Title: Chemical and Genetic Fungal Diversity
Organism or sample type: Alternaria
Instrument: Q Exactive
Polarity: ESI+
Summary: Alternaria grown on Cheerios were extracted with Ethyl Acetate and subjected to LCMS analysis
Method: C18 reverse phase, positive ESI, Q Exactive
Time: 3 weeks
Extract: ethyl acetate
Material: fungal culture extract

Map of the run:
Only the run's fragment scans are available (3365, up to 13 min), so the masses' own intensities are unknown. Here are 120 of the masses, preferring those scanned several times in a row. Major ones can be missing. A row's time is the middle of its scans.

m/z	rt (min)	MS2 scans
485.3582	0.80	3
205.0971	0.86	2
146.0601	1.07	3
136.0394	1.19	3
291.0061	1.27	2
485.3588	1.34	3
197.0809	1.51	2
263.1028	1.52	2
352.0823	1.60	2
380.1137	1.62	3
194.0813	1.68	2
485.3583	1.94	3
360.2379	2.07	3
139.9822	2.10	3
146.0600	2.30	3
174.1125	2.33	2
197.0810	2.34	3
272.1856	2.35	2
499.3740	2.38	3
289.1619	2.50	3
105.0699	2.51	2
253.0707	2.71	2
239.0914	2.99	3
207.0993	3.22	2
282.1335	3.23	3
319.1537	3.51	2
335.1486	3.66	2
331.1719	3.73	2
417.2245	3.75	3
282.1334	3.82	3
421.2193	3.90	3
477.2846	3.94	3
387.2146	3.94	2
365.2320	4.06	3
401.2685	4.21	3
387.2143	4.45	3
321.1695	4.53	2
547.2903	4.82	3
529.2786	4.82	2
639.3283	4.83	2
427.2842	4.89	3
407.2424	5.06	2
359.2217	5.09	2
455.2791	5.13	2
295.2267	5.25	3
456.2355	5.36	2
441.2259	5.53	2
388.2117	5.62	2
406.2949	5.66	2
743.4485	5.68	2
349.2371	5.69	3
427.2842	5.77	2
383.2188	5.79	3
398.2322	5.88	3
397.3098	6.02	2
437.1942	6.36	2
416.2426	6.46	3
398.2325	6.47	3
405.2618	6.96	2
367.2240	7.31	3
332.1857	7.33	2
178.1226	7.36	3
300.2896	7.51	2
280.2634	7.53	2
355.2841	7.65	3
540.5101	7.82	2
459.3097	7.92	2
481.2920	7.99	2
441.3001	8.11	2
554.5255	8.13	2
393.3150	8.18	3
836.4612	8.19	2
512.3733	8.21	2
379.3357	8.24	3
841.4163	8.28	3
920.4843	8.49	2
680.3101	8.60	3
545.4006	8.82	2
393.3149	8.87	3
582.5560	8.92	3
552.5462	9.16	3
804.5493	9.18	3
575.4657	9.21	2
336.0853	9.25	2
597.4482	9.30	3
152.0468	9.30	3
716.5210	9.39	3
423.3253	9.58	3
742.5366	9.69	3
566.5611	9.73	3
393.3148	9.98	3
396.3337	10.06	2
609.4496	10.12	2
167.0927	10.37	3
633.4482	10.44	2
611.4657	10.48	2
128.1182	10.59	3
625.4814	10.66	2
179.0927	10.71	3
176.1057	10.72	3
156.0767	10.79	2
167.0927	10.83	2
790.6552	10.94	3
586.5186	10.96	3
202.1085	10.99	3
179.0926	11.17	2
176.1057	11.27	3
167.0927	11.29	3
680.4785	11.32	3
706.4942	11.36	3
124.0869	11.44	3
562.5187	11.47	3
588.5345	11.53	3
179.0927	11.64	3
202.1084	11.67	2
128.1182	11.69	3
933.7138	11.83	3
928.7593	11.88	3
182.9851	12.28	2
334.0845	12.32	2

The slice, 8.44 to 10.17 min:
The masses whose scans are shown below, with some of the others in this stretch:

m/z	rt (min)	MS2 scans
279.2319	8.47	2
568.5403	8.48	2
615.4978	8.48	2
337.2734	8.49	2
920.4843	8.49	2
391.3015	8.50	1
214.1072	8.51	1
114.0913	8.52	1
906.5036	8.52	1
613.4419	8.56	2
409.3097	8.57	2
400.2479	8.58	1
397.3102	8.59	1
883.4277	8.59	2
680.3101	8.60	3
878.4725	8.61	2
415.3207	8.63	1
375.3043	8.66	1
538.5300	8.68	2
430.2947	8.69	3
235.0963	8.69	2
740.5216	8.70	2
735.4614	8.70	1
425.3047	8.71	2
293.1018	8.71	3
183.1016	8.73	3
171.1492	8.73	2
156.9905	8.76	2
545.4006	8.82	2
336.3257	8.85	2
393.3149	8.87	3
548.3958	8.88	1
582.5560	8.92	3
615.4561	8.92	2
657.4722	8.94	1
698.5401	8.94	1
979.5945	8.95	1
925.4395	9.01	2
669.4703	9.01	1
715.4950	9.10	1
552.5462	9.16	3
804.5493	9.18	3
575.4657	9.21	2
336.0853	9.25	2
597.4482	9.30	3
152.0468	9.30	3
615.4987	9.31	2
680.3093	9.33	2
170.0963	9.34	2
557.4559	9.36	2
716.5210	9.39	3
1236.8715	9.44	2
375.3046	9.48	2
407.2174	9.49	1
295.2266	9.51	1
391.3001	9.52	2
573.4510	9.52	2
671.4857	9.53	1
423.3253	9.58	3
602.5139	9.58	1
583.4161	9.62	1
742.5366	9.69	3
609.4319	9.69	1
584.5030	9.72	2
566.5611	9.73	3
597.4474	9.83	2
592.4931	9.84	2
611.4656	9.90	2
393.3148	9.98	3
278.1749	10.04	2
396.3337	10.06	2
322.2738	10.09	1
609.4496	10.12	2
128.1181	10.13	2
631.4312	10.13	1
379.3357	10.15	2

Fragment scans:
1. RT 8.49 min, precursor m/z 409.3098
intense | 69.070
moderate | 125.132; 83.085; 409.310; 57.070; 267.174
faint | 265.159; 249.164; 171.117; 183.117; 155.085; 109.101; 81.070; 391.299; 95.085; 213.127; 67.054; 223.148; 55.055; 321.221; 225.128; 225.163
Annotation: Composition C28H41O2+; not identified further.
Peak formulas, by exact mass: 57.070: C4H9+ | 69.070: C5H9+ | 81.070: C6H9+ | 83.085: C6H11+ | 109.101: C8H13+ | 125.132: C9H17+ | 155.085: C12H11+ | 171.117: C13H15+ | 183.117: C14H15+ | 249.164: C19H21+ (C9H20O2 lost) | 265.159: C19H21O+ (C9H20O lost) | 267.174: C19H23O+ (C9H18O lost) | 391.299: C28H39O+ (H2O lost) | 409.310: C28H41O2+ precursor
Candidates for C28H40O2 [M+H]+, with the chance of each: Tricholimbrin C, Cc1c2c(cc3c1CCC1(C)C3C(=O)CC1C(C)C=CC(C)C(C)C)CCC(O)C2 (8%) | Citreoanthrasteroide A, Cc1c2c(cc3c1C(=O)CC1(C)C3CCC1C(C)C=CC(C)C(C)C)CCC(O)C2 (3%) | other (89%)

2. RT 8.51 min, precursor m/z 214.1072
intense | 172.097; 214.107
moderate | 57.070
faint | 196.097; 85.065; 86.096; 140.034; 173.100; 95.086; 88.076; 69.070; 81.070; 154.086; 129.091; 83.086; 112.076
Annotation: Composition C10H16NO4+; not identified further.
Peak formulas, by exact mass: 57.070: C4H9+ (C6H7NO4 lost) | 85.065: C5H9O+ (C5H7NO3 lost) | 86.096: C5H12N+ (C5H4O4 lost) | 140.034: C6H6NO3+ (C4H10O lost) | 172.097: C8H14NO3+ (C2H2O lost) | 196.097: C10H14NO3+ (H2O lost) | 214.107: C10H16NO4+ precursor

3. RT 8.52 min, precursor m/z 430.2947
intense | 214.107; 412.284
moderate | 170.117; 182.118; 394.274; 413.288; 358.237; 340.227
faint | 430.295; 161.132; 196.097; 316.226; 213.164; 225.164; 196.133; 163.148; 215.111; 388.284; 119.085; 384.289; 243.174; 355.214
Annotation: C26H39NO4, [M+H]+, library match (level 2). SMILES Oc1c(C(=O)C2C3C(C)CC(C)CC3C=CC2C2(C)OC2C)c(O)c(C(C)CC)n1C.
Peak formulas, by exact mass: 119.085: C9H11+ | 161.132: C12H17+ | 163.148: C12H19+ | 170.117: C9H16NO2+ (piece *c1c(O)c(C(C)CC)n(C)c1O) | 182.118: C10H16NO2+ | 196.097: C10H14NO3+ (piece *C(=O)c1c(O)c(C(C)CC)n(C)c1O) | 196.133: C11H18NO2+ | 213.164: C16H21+ | 214.107: C10H16NO4+ | 225.164: C17H21+ | 243.174: C17H23O+ (C9H17NO3 lost) | 316.226: C20H30NO2+ (C6H10O2 lost) | 340.227: C22H30NO2+ (C4H10O2 lost) | 358.237: C22H32NO3+ (piece *C1C=CC2CC(C)CC(C)C2C1C(=O)c1c(O)c(C(C)CC)n(C)c1O) | 384.289: C25H38NO2+ (CH2O2 lost) | 388.284: C24H38NO3+ (C2H2O lost) | 394.274: C26H36NO2+ (2 H2O lost) | 412.284: C26H38NO3+ (H2O lost) | 430.295: C26H40NO4+ precursor

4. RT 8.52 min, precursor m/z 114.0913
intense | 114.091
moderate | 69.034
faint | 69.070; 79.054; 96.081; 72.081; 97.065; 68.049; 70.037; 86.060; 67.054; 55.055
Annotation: Composition C6H12NO+; not identified further.
Peak formulas, by exact mass: 55.055: C4H7+ (C2H5NO lost) | 67.054: C5H7+ (CH5NO lost) | 68.049: C4H6N+ (C2H6O lost) | 69.034: C4H5O+ (C2H7N lost) | 69.070: C5H9+ (CH3NO lost) | 72.081: C4H10N+ (C2H2O lost) | 79.054: C6H7+ (H2O + NH3 lost) | 86.060: C4H8NO+ (C2H4 lost) | 96.081: C6H10N+ (H2O lost) | 97.065: C6H9O+ (NH3 lost) | 114.091: C6H12NO+ precursor

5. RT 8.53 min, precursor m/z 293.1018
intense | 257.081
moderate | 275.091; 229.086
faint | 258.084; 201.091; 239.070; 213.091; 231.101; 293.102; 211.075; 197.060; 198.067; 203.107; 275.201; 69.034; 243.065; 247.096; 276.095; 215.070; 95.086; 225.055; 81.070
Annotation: Altenuene, C15H16O6, [M+H]+, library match (level 2). SMILES COc1cc(O)c2c(c1)C1=CC(O)C(O)CC1(C)OC2=O.
Peak formulas, by exact mass: 69.034: C4H5O+ | 197.060: C13H9O2+ | 201.091: C13H13O2+ (C2H4O4 lost) | 203.107: C13H15O2+ (C2H2O4 lost) | 211.075: C14H11O2+ | 213.091: C14H13O2+ (CH4O4 lost) | 215.070: C13H11O3+ (C2H6O3 lost) | 225.055: C14H9O3+ | 229.086: C14H13O3+ (CH2O2 + H2O lost) | 231.101: C14H15O3+ (CH2O3 lost) | 239.070: C15H11O3+ (3 H2O lost) | 257.081: C15H13O4+ (2 H2O lost) | 275.091: C15H15O5+ (H2O lost) | 293.102: C15H17O6+ precursor

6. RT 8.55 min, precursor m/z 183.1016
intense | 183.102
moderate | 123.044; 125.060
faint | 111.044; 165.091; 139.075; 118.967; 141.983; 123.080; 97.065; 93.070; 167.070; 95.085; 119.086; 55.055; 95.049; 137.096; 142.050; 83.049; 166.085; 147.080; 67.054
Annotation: Likely formula C10H14O3 ([M+H]+, ion C10H15O3+).
Peak formulas, by exact mass: 55.055: C4H7+ (C6H8O3 lost) | 67.054: C5H7+ (C5H8O3 lost) | 83.049: C5H7O+ (C5H8O2 lost) | 93.070: C7H9+ (C3H6O3 lost) | 95.049: C6H7O+ (C4H8O2 lost) | 95.085: C7H11+ (C3H4O3 lost) | 97.065: C6H9O+ (C4H6O2 lost) | 111.044: C6H7O2+ (C4H8O lost) | 119.086: C9H11+ (CH2O2 + H2O lost) | 123.044: C7H7O2+ (C3H8O lost) | 123.080: C8H11O+ (C2H4O2 lost) | 125.060: C7H9O2+ (C3H6O lost) | 137.096: C9H13O+ (CH2O2 lost) | 139.075: C8H11O2+ (C2H4O lost) | 147.080: C10H11O+ (2 H2O lost) | 165.091: C10H13O2+ (H2O lost) | 167.070: C9H11O3+ (CH4 lost) | 183.102: C10H15O3+ precursor

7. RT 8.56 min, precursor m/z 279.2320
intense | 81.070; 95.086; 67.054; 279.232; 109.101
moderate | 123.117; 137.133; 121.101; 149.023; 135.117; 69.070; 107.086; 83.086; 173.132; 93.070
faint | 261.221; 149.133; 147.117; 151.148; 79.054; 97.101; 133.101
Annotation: Composition C18H31O2+; not identified further. Likely class: Fatty Acyls.
Peak formulas, by exact mass: 67.054: C5H7+ | 69.070: C5H9+ | 79.054: C6H7+ | 81.070: C6H9+ (C12H22O2 lost) | 83.086: C6H11+ (C12H20O2 lost) | 93.070: C7H9+ (C11H22O2 lost) | 95.086: C7H11+ (C11H20O2 lost) | 97.101: C7H13+ (C11H18O2 lost) | 107.086: C8H11+ (C10H20O2 lost) | 109.101: C8H13+ (C10H18O2 lost) | 121.101: C9H13+ (C9H18O2 lost) | 123.117: C9H15+ (C9H16O2 lost) | 133.101: C10H13+ (C8H18O2 lost) | 135.117: C10H15+ (C8H16O2 lost) | 137.133: C10H17+ (C8H14O2 lost) | 147.117: C11H15+ (C7H16O2 lost) | 149.133: C11H17+ (C7H14O2 lost) | 151.148: C11H19+ (C7H12O2 lost) | 261.221: C18H29O+ (H2O lost) | 279.232: C18H31O2+ precursor

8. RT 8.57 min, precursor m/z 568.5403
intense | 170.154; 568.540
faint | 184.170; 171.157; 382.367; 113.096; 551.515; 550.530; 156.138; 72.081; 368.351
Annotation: Best ion formula, uncertain: C34H70N3O3+. Another ion of the same compound would help confirm this.
Peak formulas, by exact mass: 113.096: C7H13O+ | 170.154: C10H20NO+ | 184.170: C11H22NO+ | 382.367: C24H48NO2+ (C10H22N2O lost) | 568.540: C34H70N3O3+ precursor

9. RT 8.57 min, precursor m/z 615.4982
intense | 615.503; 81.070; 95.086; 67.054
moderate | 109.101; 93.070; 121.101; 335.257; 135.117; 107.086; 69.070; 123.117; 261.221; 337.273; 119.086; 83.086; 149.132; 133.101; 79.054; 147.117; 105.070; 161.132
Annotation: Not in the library, but it fragments like DG 36:6 offset by +2.0157 = +H2. 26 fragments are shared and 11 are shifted. That gives C39H66O5 ([M+H]+). Likely change: two more hydrogens (a reduced form). The formula is firmer than the structure.
Peak formulas, by exact mass: 67.054: C5H7+ | 69.070: C5H9+ | 79.054: C6H7+ | 81.070: C6H9+ | 83.086: C6H11+ | 93.070: C7H9+ | 95.086: C7H11+ | 105.070: C8H9+ | 107.086: C8H11+ | 109.101: C8H13+ | 119.086: C9H11+ | 121.101: C9H13+ | 123.117: C9H15+ | 133.101: C10H13+ | 135.117: C10H15+ | 147.117: C11H15+ | 149.132: C11H17+ | 161.132: C12H17+ | 261.221: C18H29O+ | 335.257: C21H35O3+ | 337.273: C21H37O3+ | 615.503: C39H67O5+ precursor

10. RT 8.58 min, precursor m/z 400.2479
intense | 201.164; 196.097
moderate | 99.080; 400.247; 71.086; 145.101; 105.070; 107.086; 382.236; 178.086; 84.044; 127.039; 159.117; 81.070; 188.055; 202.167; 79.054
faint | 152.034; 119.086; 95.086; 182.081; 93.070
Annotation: Formula C24H33NO4, ion [M+H]+. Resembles Altersetin (CC=CC=CC1C=CC2CC(C)CCC2C1(C)C(O)=C1C(=O)C(C(C)O)N=C1O) but not peak for peak; possibly an isomer. Could also be CC=CC=CC1C=CC2CC(C)CCC2C1(C)C(=O)c1c(O)[nH]c(C(C)O)c1O.
Peak formulas, by exact mass: 79.054: C6H7+ | 81.070: C6H9+ | 84.044: C4H6NO+ | 93.070: C7H9+ | 95.086: C7H11+ | 105.070: C8H9+ | 107.086: C8H11+ | 119.086: C9H11+ | 145.101: C11H13+ | 152.034: C7H6NO3+ | 159.117: C12H15+ | 178.086: C10H12NO2+ | 182.081: C9H12NO3+ | 196.097: C10H14NO3+ | 201.164: C15H21+ (C9H13NO4 lost) | 382.236: C24H32NO3+ (H2O lost) | 400.247: C24H34NO4+ precursor

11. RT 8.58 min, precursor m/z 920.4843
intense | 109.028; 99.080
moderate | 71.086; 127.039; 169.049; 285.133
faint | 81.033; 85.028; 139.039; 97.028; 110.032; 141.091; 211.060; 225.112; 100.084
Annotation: Likely formula C44H70O19 ([M+NH4]+, ion C44H74NO19+).
Peak formulas, by exact mass: 71.086: C5H11+ | 81.033: C5H5O+ | 85.028: C4H5O2+ | 97.028: C5H5O2+ | 99.080: C6H11O+ | 109.028: C6H5O2+ | 127.039: C6H7O3+ | 139.039: C7H7O3+ | 169.049: C8H9O4+ | 285.133: C14H21O6+

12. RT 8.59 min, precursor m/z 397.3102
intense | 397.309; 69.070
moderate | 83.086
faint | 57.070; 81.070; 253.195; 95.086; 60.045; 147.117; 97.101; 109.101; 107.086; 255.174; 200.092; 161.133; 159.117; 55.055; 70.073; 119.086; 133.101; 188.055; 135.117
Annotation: Composition C27H41O2+; not identified further.
Peak formulas, by exact mass: 55.055: C4H7+ | 57.070: C4H9+ | 69.070: C5H9+ | 81.070: C6H9+ | 83.086: C6H11+ | 95.086: C7H11+ | 97.101: C7H13+ | 107.086: C8H11+ | 109.101: C8H13+ | 119.086: C9H11+ | 133.101: C10H13+ | 135.117: C10H15+ | 147.117: C11H15+ | 159.117: C12H15+ | 161.133: C12H17+ | 253.195: C19H25+ (C8H16O2 lost) | 255.174: C18H23O+ (C9H18O lost) | 397.309: C27H41O2+ precursor

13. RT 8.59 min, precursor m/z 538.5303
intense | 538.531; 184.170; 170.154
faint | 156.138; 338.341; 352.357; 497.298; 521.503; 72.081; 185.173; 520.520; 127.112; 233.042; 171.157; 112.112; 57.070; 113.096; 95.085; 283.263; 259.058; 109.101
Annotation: Likely formula C33H67N3O2 ([M+H]+, ion C33H68N3O2+).
Peak formulas, by exact mass: 72.081: C4H10N+ | 127.112: C8H15O+ | 156.138: C9H18NO+ | 170.154: C10H20NO+ | 184.170: C11H22NO+ | 338.341: C22H44NO+ | 352.357: C23H46NO+ (C10H22N2O lost) | 520.520: C33H66N3O+ (H2O lost) | 521.503: C33H65N2O2+ (NH3 lost) | 538.531: C33H68N3O2+ precursor

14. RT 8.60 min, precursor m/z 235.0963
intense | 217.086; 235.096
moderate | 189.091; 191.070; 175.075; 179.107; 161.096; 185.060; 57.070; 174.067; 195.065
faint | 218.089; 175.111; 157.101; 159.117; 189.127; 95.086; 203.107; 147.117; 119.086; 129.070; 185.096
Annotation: Likely formula C13H14O4 ([M+H]+, ion C13H15O4+).
Peak formulas, by exact mass: 57.070: C4H9+ (C9H6O4 lost) | 157.101: C12H13+ (CH2O4 lost) | 161.096: C11H13O+ (C2H2O3 lost) | 174.067: C11H10O2+• | 175.075: C11H11O2+ (C2H4O2 lost) | 179.107: C11H15O2+ (C2O2 lost) | 185.060: C12H9O2+ | 189.091: C12H13O2+ (CH2O2 lost) | 191.070: C11H11O3+ (C2H4O lost) | 195.065: C10H11O4+ (C3H4 lost) | 217.086: C13H13O3+ (H2O lost) | 235.096: C13H15O4+ precursor

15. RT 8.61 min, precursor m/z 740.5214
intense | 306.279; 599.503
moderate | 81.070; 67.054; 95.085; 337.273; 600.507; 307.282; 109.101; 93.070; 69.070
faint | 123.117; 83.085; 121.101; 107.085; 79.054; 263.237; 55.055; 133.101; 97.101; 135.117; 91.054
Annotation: [M+H]+ of PE 36:4, C41H74NO8P (rule-based lipid annotation).
Peak formulas, by exact mass: 55.055: C4H7+ | 67.054: C5H7+ | 69.070: C5H9+ | 79.054: C6H7+ | 81.070: C6H9+ | 83.085: C6H11+ | 93.070: C7H9+ | 95.085: C7H11+ | 97.101: C7H13+ | 107.085: C8H11+ | 109.101: C8H13+ | 121.101: C9H13+ | 123.117: C9H15+ | 133.101: C10H13+ | 135.117: C10H15+ | 263.237: C18H31O+ | 306.279: C20H36NO+ | 337.273: C21H37O3+ | 599.503: C39H67O4+ (C2H8NO4P lost)

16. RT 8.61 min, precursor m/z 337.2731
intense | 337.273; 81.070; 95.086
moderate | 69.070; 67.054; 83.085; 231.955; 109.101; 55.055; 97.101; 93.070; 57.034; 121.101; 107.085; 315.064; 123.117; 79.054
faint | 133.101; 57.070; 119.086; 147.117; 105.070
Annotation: Composition C21H37O3+; not identified further.
Peak formulas, by exact mass: 55.055: C4H7+ | 57.034: C3H5O+ | 57.070: C4H9+ | 67.054: C5H7+ | 69.070: C5H9+ | 79.054: C6H7+ | 81.070: C6H9+ | 83.085: C6H11+ | 93.070: C7H9+ | 95.086: C7H11+ | 97.101: C7H13+ | 105.070: C8H9+ | 107.085: C8H11+ | 109.101: C8H13+ | 119.086: C9H11+ | 121.101: C9H13+ | 123.117: C9H15+ | 133.101: C10H13+ | 147.117: C11H15+ (C10H22O3 lost) | 337.273: C21H37O3+ precursor

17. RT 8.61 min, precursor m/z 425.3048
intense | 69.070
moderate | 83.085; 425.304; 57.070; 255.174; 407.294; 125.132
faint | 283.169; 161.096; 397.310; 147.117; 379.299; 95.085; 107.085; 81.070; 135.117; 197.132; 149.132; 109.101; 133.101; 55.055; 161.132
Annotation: Composition C28H41O3+; not identified further.
Peak formulas, by exact mass: 55.055: C4H7+ | 57.070: C4H9+ | 69.070: C5H9+ | 81.070: C6H9+ | 83.085: C6H11+ | 95.085: C7H11+ | 107.085: C8H11+ | 109.101: C8H13+ | 125.132: C9H17+ | 133.101: C10H13+ | 135.117: C10H15+ | 147.117: C11H15+ | 149.132: C11H17+ | 161.096: C11H13O+ | 161.132: C12H17+ | 197.132: C15H17+ | 255.174: C18H23O+ (C10H18O2 lost) | 283.169: C19H23O2+ (C9H18O lost) | 379.299: C27H39O+ (CH2O2 lost) | 397.310: C27H41O2+ (CO lost) | 407.294: C28H39O2+ (H2O lost) | 425.304: C28H41O3+ precursor

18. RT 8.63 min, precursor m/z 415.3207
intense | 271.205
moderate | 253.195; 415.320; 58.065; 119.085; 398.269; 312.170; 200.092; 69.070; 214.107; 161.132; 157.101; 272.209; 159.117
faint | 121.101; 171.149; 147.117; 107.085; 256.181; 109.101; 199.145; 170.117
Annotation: Likely diosgenin, CC1CCC2(OC1)OC1CC3C4CC=C5CC(O)CCC5(C)C4CCC3(C)C1C2C or a close isomer (C27H42O3, [M+H]+).
Peak formulas, by exact mass: 69.070: C5H9+ | 107.085: C8H11+ | 109.101: C8H13+ | 119.085: C9H11+ | 121.101: C9H13+ | 147.117: C11H15+ | 157.101: C12H13+ | 159.117: C12H15+ | 161.132: C12H17+ | 253.195: C19H25+ (C8H18O3 lost) | 271.205: C19H27O+ (C8H16O2 lost) | 415.320: C27H43O3+ precursor
Candidates for C27H42O3 [M+H]+, with the chance of each: diosgenin, CC1CCC2(OC1)OC1CC3C4CC=C5CC(O)CCC5(C)C4CCC3(C)C1C2C (20%) | CC1CCC2(OC1)OC1CC3C4CC(O)C5CC=CCC5(C)C4CCC3(C)C1C2C (7%) | Pseudodiosgenin, CC1=C(CCC(C)CO)OC2CC3C4CC=C5CC(O)CCC5(C)C4CCC3(C)C12 (4%) | other (69%)

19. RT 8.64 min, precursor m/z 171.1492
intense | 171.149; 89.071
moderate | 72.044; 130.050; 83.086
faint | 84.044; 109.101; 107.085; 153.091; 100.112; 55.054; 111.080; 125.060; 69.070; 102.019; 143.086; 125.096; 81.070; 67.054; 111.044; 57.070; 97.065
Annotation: Likely formula C9H18N2O ([M+H]+, ion C9H19N2O+).
Peak formulas, by exact mass: 55.054: C4H7+ (C5H12N2O lost) | 69.070: C5H9+ (C4H10N2O lost) | 72.044: C3H6NO+ (C6H13N lost) | 83.086: C6H11+ (C3H8N2O lost) | 84.044: C4H6NO+ (C5H13N lost) | 89.071: C3H9N2O+ (C6H10 lost) | 100.112: C6H14N+ (C3H5NO lost) | 107.085: C8H11+ | 109.101: C8H13+ (CH6N2O lost) | 111.080: C7H11O+ (C2H8N2 lost) | 171.149: C9H19N2O+ precursor
Candidates for C9H18N2O [M+H]+, with the chance of each: 3-Cyclohexyl-1,1-dimethylurea, CN(C)C(=O)NC1CCCCC1 (14%) | other (86%)

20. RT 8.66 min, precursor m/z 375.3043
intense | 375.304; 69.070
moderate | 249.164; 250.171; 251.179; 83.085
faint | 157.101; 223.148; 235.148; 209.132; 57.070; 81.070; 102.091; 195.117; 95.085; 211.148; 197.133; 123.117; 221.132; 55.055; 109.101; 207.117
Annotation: Composition C28H39+; not identified further.
Peak formulas, by exact mass: 55.055: C4H7+ | 57.070: C4H9+ | 69.070: C5H9+ | 81.070: C6H9+ | 83.085: C6H11+ | 95.085: C7H11+ | 109.101: C8H13+ | 123.117: C9H15+ | 157.101: C12H13+ | 195.117: C15H15+ (C13H24 lost) | 197.133: C15H17+ (C13H22 lost) | 207.117: C16H15+ (C12H24 lost) | 209.132: C16H17+ (C12H22 lost) | 211.148: C16H19+ (C12H20 lost) | 221.132: C17H17+ (C11H22 lost) | 223.148: C17H19+ (C11H20 lost) | 235.148: C18H19+ (C10H20 lost) | 249.164: C19H21+ (C9H18 lost) | 250.171: C19H22+• | 251.179: C19H23+ (C9H16 lost) | 375.304: C28H39+ precursor

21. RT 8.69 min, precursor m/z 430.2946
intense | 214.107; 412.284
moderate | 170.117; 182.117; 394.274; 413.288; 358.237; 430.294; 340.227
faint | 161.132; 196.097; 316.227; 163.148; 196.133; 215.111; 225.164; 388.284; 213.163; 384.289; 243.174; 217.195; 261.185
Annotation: Level 2: C26H39NO4 | [M+H]+ | C1(C)OC1(C)C1C=CC2CC(C)CC(C)C2C1C(=O)c1c(O)c(C(C)CC)n(C)c1O.
Peak formulas, by exact mass: 161.132: C12H17+ | 163.148: C12H19+ | 170.117: C9H16NO2+ (piece *c1c(O)c(C(C)CC)n(C)c1O) | 182.117: C10H16NO2+ | 196.097: C10H14NO3+ (piece *C(=O)c1c(O)c(C(C)CC)n(C)c1O) | 196.133: C11H18NO2+ | 213.163: C16H21+ | 214.107: C10H16NO4+ | 217.195: C16H25+ | 225.164: C17H21+ | 243.174: C17H23O+ (C9H17NO3 lost) | 261.185: C17H25O2+ (piece *C(=O)C1C2C(C)CC(C)CC2C=CC1C1(C)OC1C) | 316.227: C20H30NO2+ (C6H10O2 lost) | 340.227: C22H30NO2+ (C4H10O2 lost) | 358.237: C22H32NO3+ (piece *C1C=CC2CC(C)CC(C)C2C1C(=O)c1c(O)c(C(C)CC)n(C)c1O) | 384.289: C25H38NO2+ (CH2O2 lost) | 388.284: C24H38NO3+ (C2H2O lost) | 394.274: C26H36NO2+ (2 H2O lost) | 412.284: C26H38NO3+ (H2O lost) | 430.294: C26H40NO4+ precursor

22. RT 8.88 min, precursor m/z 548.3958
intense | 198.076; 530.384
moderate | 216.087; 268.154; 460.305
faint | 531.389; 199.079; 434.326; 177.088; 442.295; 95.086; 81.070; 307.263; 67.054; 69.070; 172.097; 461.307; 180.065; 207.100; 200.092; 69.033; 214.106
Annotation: Candidate ion formulas, none certain: C32H54NO6+, score 0.80. Assuming C32H54NO6+: peaks explained: 530.384 C32H52NO5+, 460.305 C27H42NO5+, 434.326 C26H44NO4+, 268.154 C14H22NO4+, 216.087 C9H14NO5+, 198.076 C9H12NO4+.

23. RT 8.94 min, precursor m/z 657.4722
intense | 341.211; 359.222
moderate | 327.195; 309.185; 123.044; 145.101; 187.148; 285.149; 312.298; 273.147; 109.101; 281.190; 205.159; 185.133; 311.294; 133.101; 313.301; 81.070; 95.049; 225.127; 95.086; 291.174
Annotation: Likely formula C40H64O7 ([M+H]+, ion C40H65O7+).
Peak formulas, by exact mass: 81.070: C6H9+ | 95.049: C6H7O+ | 95.086: C7H11+ | 109.101: C8H13+ | 123.044: C7H7O2+ | 133.101: C10H13+ | 145.101: C11H13+ | 185.133: C14H17+ | 187.148: C14H19+ | 205.159: C14H21O+ | 225.127: C16H17O+ | 281.190: C20H25O+ | 285.149: C18H21O3+ | 291.174: C21H23O+ | 309.185: C21H25O2+ | 311.294: C20H39O2+ | 327.195: C21H27O3+ | 341.211: C22H29O3+ | 359.222: C22H31O4+

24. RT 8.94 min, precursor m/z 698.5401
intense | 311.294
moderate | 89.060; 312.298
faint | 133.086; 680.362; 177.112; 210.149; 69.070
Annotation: Likely CCCCCCCCCCCCCCCCCC(=O)OCCOCCOCCOCCOCCOCCOCCOCCOCCO or a close isomer (C36H72O11, [M+NH4]+).
Peak formulas, by exact mass: 89.060: C4H9O2+ | 133.086: C6H13O3+ | 311.294: C20H39O2+

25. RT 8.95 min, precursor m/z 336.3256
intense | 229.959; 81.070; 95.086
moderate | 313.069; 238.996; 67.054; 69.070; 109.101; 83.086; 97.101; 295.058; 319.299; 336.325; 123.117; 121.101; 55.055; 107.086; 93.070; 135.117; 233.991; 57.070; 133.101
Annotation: Composition C22H42NO+; not identified further.
Peak formulas, by exact mass: 55.055: C4H7+ | 57.070: C4H9+ | 67.054: C5H7+ | 69.070: C5H9+ | 81.070: C6H9+ | 83.086: C6H11+ | 93.070: C7H9+ | 95.086: C7H11+ | 97.101: C7H13+ | 107.086: C8H11+ | 109.101: C8H13+ | 121.101: C9H13+ | 123.117: C9H15+ | 133.101: C10H13+ | 135.117: C10H15+ | 319.299: C22H39O+ (NH3 lost) | 336.325: C22H42NO+ precursor

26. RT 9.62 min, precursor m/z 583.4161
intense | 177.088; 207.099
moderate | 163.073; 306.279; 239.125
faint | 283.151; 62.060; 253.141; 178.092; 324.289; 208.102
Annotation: Low-mass fragments fit 62.060 C2H8NO+.

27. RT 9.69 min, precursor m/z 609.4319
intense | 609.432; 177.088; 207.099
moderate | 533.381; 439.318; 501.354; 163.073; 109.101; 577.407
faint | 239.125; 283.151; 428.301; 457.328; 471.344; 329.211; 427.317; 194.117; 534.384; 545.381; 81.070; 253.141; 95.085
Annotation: Mass differences fit CH4O to 577.407. Low-mass fragments fit 109.101 C8H13+, 95.085 C7H11+, 81.070 C6H9+.

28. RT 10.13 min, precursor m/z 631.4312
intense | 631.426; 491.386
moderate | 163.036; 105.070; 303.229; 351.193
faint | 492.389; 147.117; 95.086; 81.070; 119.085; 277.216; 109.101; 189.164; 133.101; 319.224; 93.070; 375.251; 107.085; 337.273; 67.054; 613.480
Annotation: Low-mass fragments fit 147.117 C11H15+, 133.101 C10H13+, 119.085 C9H11+, 109.101 C8H13+, 105.070 C8H9+, 95.086 C7H11+, 81.070 C6H9+.

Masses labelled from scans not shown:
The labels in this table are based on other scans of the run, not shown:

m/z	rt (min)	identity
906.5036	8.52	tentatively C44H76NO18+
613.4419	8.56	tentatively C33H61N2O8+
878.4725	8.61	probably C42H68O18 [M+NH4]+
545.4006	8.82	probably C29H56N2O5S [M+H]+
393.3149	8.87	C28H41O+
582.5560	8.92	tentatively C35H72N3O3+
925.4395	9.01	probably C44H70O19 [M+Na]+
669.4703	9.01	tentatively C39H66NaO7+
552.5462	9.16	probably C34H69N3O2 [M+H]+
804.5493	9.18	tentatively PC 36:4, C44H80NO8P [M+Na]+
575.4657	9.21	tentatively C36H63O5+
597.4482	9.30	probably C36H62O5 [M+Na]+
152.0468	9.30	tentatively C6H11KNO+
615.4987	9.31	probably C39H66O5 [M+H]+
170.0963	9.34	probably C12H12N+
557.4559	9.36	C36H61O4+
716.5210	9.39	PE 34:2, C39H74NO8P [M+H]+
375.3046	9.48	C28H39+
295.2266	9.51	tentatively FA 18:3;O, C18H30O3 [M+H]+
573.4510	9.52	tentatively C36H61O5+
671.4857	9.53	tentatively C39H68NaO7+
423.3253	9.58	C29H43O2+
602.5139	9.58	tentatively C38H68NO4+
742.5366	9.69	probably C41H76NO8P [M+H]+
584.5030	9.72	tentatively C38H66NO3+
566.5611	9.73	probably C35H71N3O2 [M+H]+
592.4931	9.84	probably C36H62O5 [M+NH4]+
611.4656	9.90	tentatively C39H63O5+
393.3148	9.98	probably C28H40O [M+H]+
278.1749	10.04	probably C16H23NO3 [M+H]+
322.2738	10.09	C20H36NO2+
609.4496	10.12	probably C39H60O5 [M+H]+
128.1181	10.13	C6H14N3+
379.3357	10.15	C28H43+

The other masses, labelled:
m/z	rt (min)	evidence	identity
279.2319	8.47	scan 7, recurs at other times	C18H31O2+ (perhaps background, or a peak's tail)
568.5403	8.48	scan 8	tentatively C34H70N3O3+
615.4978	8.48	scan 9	probably C39H66O5 [M+H]+
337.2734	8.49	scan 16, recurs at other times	C21H37O3+ (perhaps background, or a peak's tail)
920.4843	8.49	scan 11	probably C44H70O19 [M+NH4]+
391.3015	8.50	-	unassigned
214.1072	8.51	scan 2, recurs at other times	C10H16NO4+ (perhaps background, or a peak's tail)
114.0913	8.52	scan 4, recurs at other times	C6H12NO+ (perhaps background, or a peak's tail)
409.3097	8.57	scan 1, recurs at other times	C28H41O2+ (perhaps background, or a peak's tail)
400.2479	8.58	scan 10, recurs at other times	tentatively Altersetin or an isomer, C24H33NO4 [M+H]+ (perhaps background, or a peak's tail)
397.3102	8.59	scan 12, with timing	probably [M+H-H2O]+ of the molecule that gives 415.3207 (likely diosgenin or an isomer)
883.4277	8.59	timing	probably [M+Na]+ of the molecule that gives 878.4725 (C42H68O18)
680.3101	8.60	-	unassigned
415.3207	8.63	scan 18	likely diosgenin or an isomer, C27H42O3 [M+H]+
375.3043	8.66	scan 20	C28H39+
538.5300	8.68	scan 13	probably C33H67N3O2 [M+H]+
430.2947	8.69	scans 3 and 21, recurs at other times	putatively CCC(C)c1c(O)c(C(=O)C2C3C(C)CC(C)CC3C=CC2C2(C)OC2C)c(O)n1C, C26H39NO4 [M+H]+ (perhaps background, or a peak's tail)
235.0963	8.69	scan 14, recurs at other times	probably C13H14O4 [M+H]+ (perhaps background, or a peak's tail)
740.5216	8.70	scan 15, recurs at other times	PE 36:4, C41H74NO8P [M+H]+ (perhaps background, or a peak's tail)
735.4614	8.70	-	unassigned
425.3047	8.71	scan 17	C28H41O3+
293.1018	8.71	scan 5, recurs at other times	putatively Altenuene, C15H16O6 [M+H]+ (perhaps background, or a peak's tail)
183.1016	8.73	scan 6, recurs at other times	probably C10H14O3 [M+H]+ (perhaps background, or a peak's tail)
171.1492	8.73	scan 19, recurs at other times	probably C9H18N2O [M+H]+ (perhaps background, or a peak's tail)
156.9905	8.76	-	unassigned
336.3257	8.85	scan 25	C22H42NO+
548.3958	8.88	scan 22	unassigned
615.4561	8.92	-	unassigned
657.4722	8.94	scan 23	probably C40H64O7 [M+H]+
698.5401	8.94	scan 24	likely CCCCCCCCCCCCCCCCCC(=O)OCCOCCOCCOCCOCCOCCOCCOCCOCCO or an isomer, C36H72O11 [M+NH4]+, usually a lab contaminant
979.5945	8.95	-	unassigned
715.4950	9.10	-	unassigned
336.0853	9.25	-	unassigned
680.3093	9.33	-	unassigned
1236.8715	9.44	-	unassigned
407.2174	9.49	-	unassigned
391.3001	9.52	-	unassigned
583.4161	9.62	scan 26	unassigned
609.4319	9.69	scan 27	unassigned
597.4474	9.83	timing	probably [M+Na]+ of the molecule that gives 592.4931 (C36H62O5)
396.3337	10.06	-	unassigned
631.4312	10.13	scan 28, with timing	probably [M+Na]+ of the molecule that gives 609.4496 (C39H60O5)

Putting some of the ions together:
- At 8.61 min, 2 masses probably come from one molecule, C42H68O18: 878.4725 [M+NH4]+ and 883.4277 [M+Na]+.
- At 8.63 min, 2 masses probably come from one molecule, likely diosgenin or an isomer (C27H42O3): 415.3207 [M+H]+ and 397.3102 [M+H-H2O]+.
- At 9.84 min, 2 masses probably come from one molecule, C36H62O5: 592.4931 [M+NH4]+ and 597.4474 [M+Na]+.
- At 10.12 min, 2 masses probably come from one molecule, C39H60O5: 609.4496 [M+H]+ and 631.4312 [M+Na]+.